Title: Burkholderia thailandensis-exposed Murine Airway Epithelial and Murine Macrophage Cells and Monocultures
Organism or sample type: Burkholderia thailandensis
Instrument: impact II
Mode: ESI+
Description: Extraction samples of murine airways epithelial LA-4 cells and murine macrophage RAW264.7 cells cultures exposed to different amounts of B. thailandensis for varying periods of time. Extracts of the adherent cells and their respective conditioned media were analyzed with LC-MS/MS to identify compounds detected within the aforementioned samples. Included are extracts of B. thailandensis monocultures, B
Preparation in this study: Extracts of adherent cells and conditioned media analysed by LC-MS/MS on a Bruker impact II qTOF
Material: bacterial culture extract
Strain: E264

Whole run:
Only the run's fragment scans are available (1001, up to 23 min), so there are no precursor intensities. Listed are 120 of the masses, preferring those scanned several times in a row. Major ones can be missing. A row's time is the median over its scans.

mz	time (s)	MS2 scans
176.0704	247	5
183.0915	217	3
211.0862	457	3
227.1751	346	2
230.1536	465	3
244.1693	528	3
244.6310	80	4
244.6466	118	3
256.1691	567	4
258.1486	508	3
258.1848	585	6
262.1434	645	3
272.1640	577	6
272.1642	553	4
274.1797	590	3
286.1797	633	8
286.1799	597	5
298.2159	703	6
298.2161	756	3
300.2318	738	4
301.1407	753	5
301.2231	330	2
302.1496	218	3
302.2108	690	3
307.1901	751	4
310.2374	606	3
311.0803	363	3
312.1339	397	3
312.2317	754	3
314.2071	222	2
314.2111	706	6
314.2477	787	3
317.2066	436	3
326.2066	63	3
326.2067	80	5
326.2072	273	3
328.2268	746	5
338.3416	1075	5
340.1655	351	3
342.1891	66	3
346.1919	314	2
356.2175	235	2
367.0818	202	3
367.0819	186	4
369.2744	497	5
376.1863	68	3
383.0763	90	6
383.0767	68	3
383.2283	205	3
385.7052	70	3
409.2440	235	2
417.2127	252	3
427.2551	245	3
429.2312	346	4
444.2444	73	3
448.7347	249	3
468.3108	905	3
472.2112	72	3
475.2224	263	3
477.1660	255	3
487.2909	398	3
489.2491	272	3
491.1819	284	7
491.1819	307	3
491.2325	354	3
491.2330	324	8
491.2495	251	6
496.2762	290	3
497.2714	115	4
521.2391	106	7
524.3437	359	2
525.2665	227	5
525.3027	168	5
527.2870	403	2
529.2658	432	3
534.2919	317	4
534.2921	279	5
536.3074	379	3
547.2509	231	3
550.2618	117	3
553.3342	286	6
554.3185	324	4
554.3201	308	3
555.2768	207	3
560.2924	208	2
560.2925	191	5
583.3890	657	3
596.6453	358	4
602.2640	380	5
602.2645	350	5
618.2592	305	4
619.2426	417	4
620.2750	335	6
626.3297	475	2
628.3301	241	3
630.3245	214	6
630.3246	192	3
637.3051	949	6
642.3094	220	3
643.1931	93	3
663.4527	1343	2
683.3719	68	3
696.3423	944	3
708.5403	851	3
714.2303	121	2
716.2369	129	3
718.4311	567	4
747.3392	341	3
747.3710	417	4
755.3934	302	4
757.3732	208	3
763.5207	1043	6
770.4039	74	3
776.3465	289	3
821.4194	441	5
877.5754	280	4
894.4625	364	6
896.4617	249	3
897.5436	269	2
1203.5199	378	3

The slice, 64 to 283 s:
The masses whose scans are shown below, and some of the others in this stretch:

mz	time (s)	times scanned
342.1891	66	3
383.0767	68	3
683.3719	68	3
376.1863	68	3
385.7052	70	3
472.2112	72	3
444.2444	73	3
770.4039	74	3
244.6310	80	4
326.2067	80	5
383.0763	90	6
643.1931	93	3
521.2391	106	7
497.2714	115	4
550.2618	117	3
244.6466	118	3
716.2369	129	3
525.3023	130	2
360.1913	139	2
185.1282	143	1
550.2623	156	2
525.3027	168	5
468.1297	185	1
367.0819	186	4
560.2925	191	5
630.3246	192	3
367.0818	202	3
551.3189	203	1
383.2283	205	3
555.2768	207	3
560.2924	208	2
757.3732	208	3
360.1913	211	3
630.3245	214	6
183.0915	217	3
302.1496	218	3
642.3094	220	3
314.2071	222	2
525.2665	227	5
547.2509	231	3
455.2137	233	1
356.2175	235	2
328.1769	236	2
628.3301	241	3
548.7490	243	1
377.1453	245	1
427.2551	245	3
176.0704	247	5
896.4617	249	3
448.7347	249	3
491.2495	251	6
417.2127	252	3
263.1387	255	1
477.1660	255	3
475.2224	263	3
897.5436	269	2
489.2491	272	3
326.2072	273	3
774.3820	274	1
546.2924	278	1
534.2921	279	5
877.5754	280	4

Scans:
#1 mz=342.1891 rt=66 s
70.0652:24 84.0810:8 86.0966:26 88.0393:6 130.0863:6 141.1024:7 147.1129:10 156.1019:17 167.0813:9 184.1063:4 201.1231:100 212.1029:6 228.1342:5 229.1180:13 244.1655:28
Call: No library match. No formula scored well. By mass alone: 167.0813 C8H11N2O2+, 156.1019 C8H14NO2+, 147.1129 C6H15N2O2+, 141.1024 C7H13N2O+, 130.0863 C6H12NO2+, 88.0393 C3H6NO2+, 86.0966 C5H12N+, 84.0810 C5H10N+, 70.0652 C4H8N+. Possible markers: 86.0966 (leucine or isoleucine immonium), 70.0652 (proline immonium).

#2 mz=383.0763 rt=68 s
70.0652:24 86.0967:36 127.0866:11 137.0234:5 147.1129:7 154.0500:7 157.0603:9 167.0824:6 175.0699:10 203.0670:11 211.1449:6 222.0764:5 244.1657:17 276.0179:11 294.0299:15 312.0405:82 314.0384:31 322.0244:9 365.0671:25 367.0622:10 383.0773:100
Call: [M+H]+ of C14H20Cl2N2O6; best candidate, uncertain: Bactobolin, CC(N)C(=O)NC1C2C(=C(O)CC(O)C2O)C(=O)OC1(C)C(Cl)Cl. Estimated probability 0.64.
Peak assignments:
- 70.0652 = C4H8N+
- 86.0967 = C5H12N+
- 127.0866 = C6H11N2O+
- 137.0234 = C7H5O3+
- 147.1129 = C6H15N2O2+
- 154.0500 = C7H8NO3+
- 157.0603 = C6H9N2O3+
- 203.0670 = C7H11N2O5+
- 211.1449 = C11H19N2O2+
- 222.0764 = C11H12NO4+
- 276.0179 = C11H12Cl2NO3+
- 294.0299 = C11H14Cl2NO4+ (loss of C3H7NO2)
- 312.0405 = C11H16Cl2NO5+ (loss of C3H5NO)
- 322.0244 = C12H14Cl2NO5+ (loss of C2H7NO)
- 365.0671 = C14H19Cl2N2O5+ (loss of H2O)
- 383.0773 = precursor
Candidates for C14H20Cl2N2O6 [M+H]+, with the chance of each:
- 0.64 Bactobolin, CC(N)C(=O)NC1C2C(=C(O)CC(O)C2O)C(=O)OC1(C)C(Cl)Cl
- 0.36 not listed

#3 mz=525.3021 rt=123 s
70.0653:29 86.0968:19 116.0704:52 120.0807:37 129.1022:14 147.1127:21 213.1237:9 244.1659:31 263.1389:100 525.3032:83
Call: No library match. Tentative formulas, best first: C24H41N6O7+, score 0.54. Top candidate: [M+H]+ of C24H40N6O7. If C24H41N6O7+: fragments: 263.1389 C14H19N2O3+, 244.1659 C11H22N3O3+, 213.1237 C10H17N2O3+, 147.1127 C6H15N2O2+, 129.1022 C6H13N2O+, 120.0807 C8H10N+, 116.0704 C5H10NO2+, 86.0968 C5H12N+, 70.0653 C4H8N+.

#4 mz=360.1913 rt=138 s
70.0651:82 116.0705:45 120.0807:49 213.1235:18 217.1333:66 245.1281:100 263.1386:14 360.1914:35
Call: Likely Phe-Pro-Pro, NC(Cc1ccccc1)C(=O)N1CCCC1C(=O)N1CCCC1C(=O)O or a close isomer (C19H25N3O4, [M+H]+). Estimated probability 0.75.
Peak assignments:
- 70.0651 = C4H8N+
- 116.0705 = C5H10NO2+
- 120.0807 = C8H10N+
- 213.1235 = C10H17N2O3+
- 217.1333 = C13H17N2O+
- 245.1281 = C14H17N2O2+
- 263.1386 = C14H19N2O3+ (loss of C5H7NO)
- 360.1914 = precursor

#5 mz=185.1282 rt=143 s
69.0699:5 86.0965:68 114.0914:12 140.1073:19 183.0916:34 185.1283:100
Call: C9H17N2O2+; most likely C9H16N2O2 as [M+H]+. No structure assigned. Estimated probability 0.90. Class: Carboxylic acids and derivatives.
Peak assignments:
- 69.0699 = C5H9+
- 86.0965 = C5H12N+ (loss of C4H5NO2)
- 114.0914 = C6H12NO+ (loss of C3H5NO)
- 140.1073 = C8H14NO+ (loss of CH3NO)
- 185.1283 = precursor
Candidates for C9H16N2O2 [M+H]+, with the chance of each:
- 0.12 3-methyl-6-(2-methylpropyl)piperazine-2,5-dione, CC(C)CC1NC(=O)C(C)NC1=O
- 0.04 3-butyl-6-methylpiperazine-2,5-dione, CCCCC1NC(=O)C(C)NC1=O
- 0.84 not listed

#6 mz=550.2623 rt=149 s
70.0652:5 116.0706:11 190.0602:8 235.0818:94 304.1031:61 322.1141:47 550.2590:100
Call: C24H36N7O8+; most likely C24H35N7O8 as [M+H]+. No structure assigned. This scan alone may not settle the call. Estimated probability 0.75.
Peak assignments:
- 70.0652 = C4H8N+
- 116.0706 = C5H10NO2+
- 322.1141 = C13H16N5O5+
- 550.2590 = precursor

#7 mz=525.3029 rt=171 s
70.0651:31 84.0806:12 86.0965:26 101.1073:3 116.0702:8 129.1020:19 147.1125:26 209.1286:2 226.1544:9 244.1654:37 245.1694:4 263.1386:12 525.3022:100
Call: Tentative composition C24H41N6O7+. Estimated probability 0.64.
Peak assignments:
- 70.0651 = C4H8N+
- 84.0806 = C5H10N+
- 86.0965 = C5H12N+
- 101.1073 = C5H13N2+
- 116.0702 = C5H10NO2+
- 129.1020 = C6H13N2O+
- 147.1125 = C6H15N2O2+
- 209.1286 = C11H17N2O2+
- 226.1544 = C11H20N3O2+
- 244.1654 = C11H22N3O3+
- 263.1386 = C14H19N2O3+
- 525.3022 = precursor

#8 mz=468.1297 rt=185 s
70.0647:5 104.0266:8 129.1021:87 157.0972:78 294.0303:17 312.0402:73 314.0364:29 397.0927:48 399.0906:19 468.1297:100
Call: C18H28Cl2N3O7+; most likely C18H27Cl2N3O7 as [M+H]+. No structure assigned. Estimated probability 0.88.
Peak assignments:
- 70.0647 = C4H8N+
- 104.0266 = C4H7ClN+
- 129.1021 = C6H13N2O+
- 157.0972 = C7H13N2O2+
- 294.0303 = C11H14Cl2NO4+
- 312.0402 = C11H16Cl2NO5+
- 397.0927 = C15H23Cl2N2O6+ (loss of C3H5NO)
- 468.1297 = precursor

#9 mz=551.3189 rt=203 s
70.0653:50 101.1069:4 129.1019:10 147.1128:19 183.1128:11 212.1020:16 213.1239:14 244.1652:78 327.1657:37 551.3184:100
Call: C26H43N6O7+; most likely C26H42N6O7 as [M+H]+. No structure assigned. Estimated probability 0.83. Class: Polypeptides.
Peak assignments:
- 70.0653 = C4H8N+
- 101.1069 = C5H13N2+
- 129.1019 = C6H13N2O+
- 147.1128 = C6H15N2O2+
- 183.1128 = C9H15N2O2+
- 213.1239 = C10H17N2O3+
- 244.1652 = C11H22N3O3+
- 327.1657 = C14H23N4O5+
- 551.3184 = precursor

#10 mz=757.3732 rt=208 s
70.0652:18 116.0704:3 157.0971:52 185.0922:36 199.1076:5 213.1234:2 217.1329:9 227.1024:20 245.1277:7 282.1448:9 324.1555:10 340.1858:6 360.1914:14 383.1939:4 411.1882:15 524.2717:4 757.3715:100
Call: C32H53N8O13+; most likely C32H52N8O13 as [M+H]+. No structure assigned. This scan alone may not settle the call. Estimated probability 0.76.
Peak assignments:
- 70.0652 = C4H8N+
- 116.0704 = C5H10NO2+
- 157.0971 = C7H13N2O2+
- 185.0922 = C8H13N2O3+
- 199.1076 = C9H15N2O3+
- 213.1234 = C10H17N2O3+
- 217.1329 = C13H17N2O+
- 227.1024 = C10H15N2O4+
- 245.1277 = C14H17N2O2+
- 282.1448 = C13H20N3O4+
- 324.1555 = C15H22N3O5+
- 360.1914 = C19H26N3O4+
- 383.1939 = C18H23N8O2+
- 757.3715 = precursor

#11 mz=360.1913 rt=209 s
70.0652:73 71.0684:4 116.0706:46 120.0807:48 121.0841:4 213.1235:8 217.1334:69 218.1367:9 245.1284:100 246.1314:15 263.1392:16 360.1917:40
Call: Likely Phe-Pro-Pro, NC(Cc1ccccc1)C(=O)N1CCCC1C(=O)N1CCCC1C(=O)O or a close isomer (C19H25N3O4, [M+H]+). Estimated probability 0.75. Class: Polypeptides.
Peak assignments:
- 70.0652 = C4H8N+
- 116.0706 = C5H10NO2+
- 120.0807 = C8H10N+
- 213.1235 = C10H17N2O3+
- 217.1334 = C13H17N2O+
- 245.1284 = C14H17N2O2+
- 263.1392 = C14H19N2O3+ (loss of C5H7NO)
- 360.1917 = precursor

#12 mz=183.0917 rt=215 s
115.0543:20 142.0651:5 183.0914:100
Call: [M+H]+ of C12H10N2; a weak lead is Harman, Cc1nccc2c1[nH]c1ccccc12 or something close to it. Estimated probability 0.54.
Peak assignments:
- 115.0543 = C9H7+ (loss of C3H4N2)
- 142.0651 = C10H8N+ (loss of C2H3N)
- 183.0914 = precursor
Candidates for C12H10N2 [M+H]+, with the chance of each:
- 0.27 Harman, Cc1nccc2c1[nH]c1ccccc12
- 0.10 2-methyl-1H-benzo[f]benzimidazole, Cc1nc2cc3ccccc3cc2[nH]1
- 0.08 2-methyl-3H-benzo[e]benzimidazole, Cc1nc2c(ccc3ccccc32)[nH]1
- 0.03 Marinoquinoline A, Cc1nc2ccccc2c2cc[nH]c12
- 0.52 not listed

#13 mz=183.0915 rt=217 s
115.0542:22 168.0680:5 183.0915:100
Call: Likely Harman, Cc1nccc2c1[nH]c1ccccc12 (C12H10N2, [M+H]+). Estimated probability 0.74.
Peak assignments:
- 115.0542 = C9H7+ (loss of C3H4N2)
- 168.0680 = C11H8N2+•
- 183.0915 = precursor
Candidates for C12H10N2 [M+H]+, with the chance of each:
- 0.74 Harman, Cc1nccc2c1[nH]c1ccccc12
- 0.26 not listed

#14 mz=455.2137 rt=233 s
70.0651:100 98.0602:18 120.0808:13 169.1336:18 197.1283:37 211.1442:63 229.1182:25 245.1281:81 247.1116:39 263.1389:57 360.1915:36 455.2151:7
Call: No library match. Tentative formulas, best first: C20H31N4O8+, score 0.13. By mass alone: 169.1336 C9H17N2O+, 120.0808 C8H10N+, 98.0602 C5H8NO+, 70.0651 C4H8N+. Possible markers: 70.0651 (proline immonium).

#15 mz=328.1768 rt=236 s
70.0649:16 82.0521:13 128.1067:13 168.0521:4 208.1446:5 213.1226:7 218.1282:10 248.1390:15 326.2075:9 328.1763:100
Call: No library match. No formula scored well. By mass alone: 128.1067 C7H14NO+, 70.0649 C4H8N+. Possible markers: 70.0649 (proline immonium).

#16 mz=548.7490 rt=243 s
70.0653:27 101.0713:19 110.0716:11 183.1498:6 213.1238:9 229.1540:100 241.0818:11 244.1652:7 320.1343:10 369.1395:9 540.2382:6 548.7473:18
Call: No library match. No formula scored well. By mass alone: 110.0716 C5H8N3+, 101.0713 C4H9N2O+, 70.0653 C4H8N+. Possible markers: 70.0653 (proline immonium).

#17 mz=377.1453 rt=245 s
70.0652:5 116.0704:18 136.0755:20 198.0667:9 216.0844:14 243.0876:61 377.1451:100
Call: [M+H]+ of C17H20N4O6; best candidate, uncertain: Riboflavin, Cc1cc2nc3c(=O)[nH]c(=O)nc-3n(CC(O)C(O)C(O)CO)c2cc1C. Estimated probability 0.69.
Peak assignments:
- 70.0652 = C4H8N+
- 116.0704 = C5H10NO2+
- 136.0755 = C8H10NO+
- 198.0667 = C11H8N3O+
- 216.0844 = C7H12N4O4+•
- 243.0876 = C12H11N4O2+
- 377.1451 = precursor
Candidates for C17H20N4O6 [M+H]+, with the chance of each:
- 0.69 Riboflavin, Cc1cc2nc3c(=O)[nH]c(=O)nc-3n(CC(O)C(O)C(O)CO)c2cc1C
- 0.10 Cc1cc2nc3[nH]c(=O)n(CC(O)C(O)C(O)CO)c(=O)c3nc2cc1C
- 0.05 Cc1cccc2c1nc1c(=O)n(C)c(=O)nc-1n2CC(O)C(O)C(O)CO
- 0.04 Cc1cc2nc(-c3nnco3)c(=O)n(CC(O)C(O)C(O)CO)c2cc1C
- 0.12 not listed

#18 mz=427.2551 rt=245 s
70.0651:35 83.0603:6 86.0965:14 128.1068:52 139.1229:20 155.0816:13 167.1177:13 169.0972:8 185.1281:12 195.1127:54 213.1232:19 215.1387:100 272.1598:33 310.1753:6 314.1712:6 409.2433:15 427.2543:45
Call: C20H35N4O6+; most likely C20H34N4O6 as [M+H]+. No structure assigned. Estimated probability 0.88.
Peak assignments:
- 70.0651 = C4H8N+
- 83.0603 = C4H7N2+
- 86.0965 = C5H12N+
- 128.1068 = C7H14NO+
- 139.1229 = C8H15N2+
- 155.0816 = C7H11N2O2+
- 167.1177 = C9H15N2O+
- 169.0972 = C8H13N2O2+
- 185.1281 = C9H17N2O2+
- 195.1127 = C10H15N2O2+
- 213.1232 = C10H17N2O3+
- 215.1387 = C10H19N2O3+
- 272.1598 = C12H22N3O4+
- 310.1753 = C15H24N3O4+
- 314.1712 = C14H24N3O5+
- 427.2543 = precursor
Candidates for C20H34N4O6 [M+H]+, with the chance of each:
- 0.12 CC(=O)NC(CC(C)C)C(=O)NCC(=O)N1CCCC1C(=O)NC(C(=O)O)C(C)C (in silico)
- 0.88 not listed

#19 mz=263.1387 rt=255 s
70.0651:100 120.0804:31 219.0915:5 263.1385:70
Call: C14H19N2O3+; most likely C14H18N2O3 as [M+H]+. No structure assigned. Estimated probability 0.75.
Peak assignments:
- 70.0651 = C4H8N+
- 120.0804 = C8H10N+
- 263.1385 = precursor
Candidates for C14H18N2O3 [M+H]+, with the chance of each:
- 0.24 Prolylyphenylalanine, O=C(O)C(Cc1ccccc1)NC(=O)C1CCCN1
- 0.76 not listed

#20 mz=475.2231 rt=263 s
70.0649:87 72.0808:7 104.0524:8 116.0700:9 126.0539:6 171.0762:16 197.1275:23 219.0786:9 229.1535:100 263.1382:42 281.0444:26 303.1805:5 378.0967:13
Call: C20H35N4O7S+; most likely C20H34N4O7S as [M+H]+. No structure assigned. Estimated probability 0.79.
Peak assignments:
- 70.0649 = C4H8N+
- 72.0808 = C4H10N+
- 104.0524 = C4H10NS+
- 116.0700 = C5H10NO2+
- 171.0762 = C7H11N2O3+
- 197.1275 = C10H17N2O2+
- 263.1382 = C14H19N2O3+
- 281.0444 = C8H13N2O7S+
- 303.1805 = C15H27O6+

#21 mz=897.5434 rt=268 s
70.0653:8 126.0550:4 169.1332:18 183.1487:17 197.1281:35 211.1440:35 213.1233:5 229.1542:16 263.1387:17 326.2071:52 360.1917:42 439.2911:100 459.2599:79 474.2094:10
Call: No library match. No formula scored well. By mass alone: 169.1332 C9H17N2O+, 70.0653 C4H8N+.

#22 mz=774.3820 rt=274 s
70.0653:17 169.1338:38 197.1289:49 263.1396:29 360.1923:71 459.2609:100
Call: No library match. No formula scored well. By mass alone: 169.1338 C9H17N2O+, 70.0653 C4H8N+. Possible markers: 70.0653 (proline immonium).

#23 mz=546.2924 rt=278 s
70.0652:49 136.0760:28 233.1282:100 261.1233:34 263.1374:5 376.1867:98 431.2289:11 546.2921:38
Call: [M+H]+ of C27H39N5O7; a weak lead is CC(N)C(=O)NC(C(=O)N1CCCC1C(=O)NC(Cc1ccc(O)cc1)C(=O)N1CCCC1C(=O)O)C(C)C or something close to it. Estimated probability 0.54.
Peak assignments:
- 70.0652 = C4H8N+
- 136.0760 = C8H10NO+
- 233.1282 = C13H17N2O2+
- 261.1233 = C14H17N2O3+
- 376.1867 = C19H26N3O5+
- 431.2289 = C22H31N4O5+
- 546.2921 = precursor

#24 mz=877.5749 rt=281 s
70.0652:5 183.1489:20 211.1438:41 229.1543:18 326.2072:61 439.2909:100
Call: Tentative composition C44H77N8O10+. Estimated probability 0.87.
Peak assignments:
- 70.0652 = C4H8N+
- 183.1489 = C10H19N2O+
- 211.1438 = C11H19N2O2+
- 229.1543 = C11H21N2O3+
- 326.2072 = C16H28N3O4+

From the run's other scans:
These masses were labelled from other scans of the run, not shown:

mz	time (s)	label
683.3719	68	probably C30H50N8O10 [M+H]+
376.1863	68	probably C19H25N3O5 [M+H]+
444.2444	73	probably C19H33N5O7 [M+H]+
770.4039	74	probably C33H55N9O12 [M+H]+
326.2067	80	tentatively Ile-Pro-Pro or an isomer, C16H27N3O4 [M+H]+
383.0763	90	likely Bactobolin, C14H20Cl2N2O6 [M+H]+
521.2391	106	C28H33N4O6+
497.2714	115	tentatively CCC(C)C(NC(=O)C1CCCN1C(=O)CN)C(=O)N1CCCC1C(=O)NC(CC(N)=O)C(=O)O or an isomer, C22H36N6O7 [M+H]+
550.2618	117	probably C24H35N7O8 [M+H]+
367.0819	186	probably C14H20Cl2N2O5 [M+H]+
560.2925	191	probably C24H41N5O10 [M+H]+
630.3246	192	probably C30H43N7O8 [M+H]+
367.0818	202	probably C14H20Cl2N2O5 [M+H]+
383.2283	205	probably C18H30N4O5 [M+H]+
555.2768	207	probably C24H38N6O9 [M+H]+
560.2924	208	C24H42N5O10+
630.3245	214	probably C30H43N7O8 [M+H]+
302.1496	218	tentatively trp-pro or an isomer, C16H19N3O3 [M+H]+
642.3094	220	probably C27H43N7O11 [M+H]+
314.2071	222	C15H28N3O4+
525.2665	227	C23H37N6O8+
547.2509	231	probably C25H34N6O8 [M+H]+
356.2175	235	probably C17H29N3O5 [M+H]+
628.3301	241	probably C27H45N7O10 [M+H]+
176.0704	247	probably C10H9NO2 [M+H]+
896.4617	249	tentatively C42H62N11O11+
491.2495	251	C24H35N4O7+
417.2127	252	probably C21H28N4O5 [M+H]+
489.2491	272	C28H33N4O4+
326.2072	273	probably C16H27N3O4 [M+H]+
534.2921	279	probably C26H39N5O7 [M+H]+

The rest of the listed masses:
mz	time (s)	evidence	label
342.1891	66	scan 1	unknown
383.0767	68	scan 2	tentatively Bactobolin, C14H20Cl2N2O6 [M+H]+
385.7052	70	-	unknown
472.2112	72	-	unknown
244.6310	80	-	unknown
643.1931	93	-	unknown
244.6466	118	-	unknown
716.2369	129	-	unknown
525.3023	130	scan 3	unknown
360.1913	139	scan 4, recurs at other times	likely Phe-Pro-Pro or an isomer, C19H25N3O4 [M+H]+ (perhaps background, or a peak's tail)
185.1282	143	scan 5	probably C9H16N2O2 [M+H]+
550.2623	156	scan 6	probably C24H35N7O8 [M+H]+
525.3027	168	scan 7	tentatively C24H41N6O7+
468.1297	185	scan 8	probably C18H27Cl2N3O7 [M+H]+
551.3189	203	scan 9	probably C26H42N6O7 [M+H]+
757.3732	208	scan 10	probably C32H52N8O13 [M+H]+
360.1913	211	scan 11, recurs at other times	likely Phe-Pro-Pro or an isomer, C19H25N3O4 [M+H]+ (perhaps background, or a peak's tail)
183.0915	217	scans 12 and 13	likely Harman, C12H10N2 [M+H]+
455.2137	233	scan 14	unknown
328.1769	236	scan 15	unknown
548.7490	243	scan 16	unknown
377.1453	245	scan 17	tentatively Riboflavin, C17H20N4O6 [M+H]+
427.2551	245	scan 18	probably C20H34N4O6 [M+H]+
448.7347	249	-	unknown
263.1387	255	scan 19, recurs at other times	probably C14H18N2O3 [M+H]+ (perhaps background, or a peak's tail)
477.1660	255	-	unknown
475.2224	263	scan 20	probably C20H34N4O7S [M+H]+
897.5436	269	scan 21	unknown
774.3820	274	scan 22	unknown
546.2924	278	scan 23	tentatively CC(N)C(=O)NC(C(=O)N1CCCC1C(=O)NC(Cc1ccc(O)cc1)C(=O)N1CCCC1C(=O)O)C(C)C or an isomer, C27H39N5O7 [M+H]+
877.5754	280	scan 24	tentatively C44H77N8O10+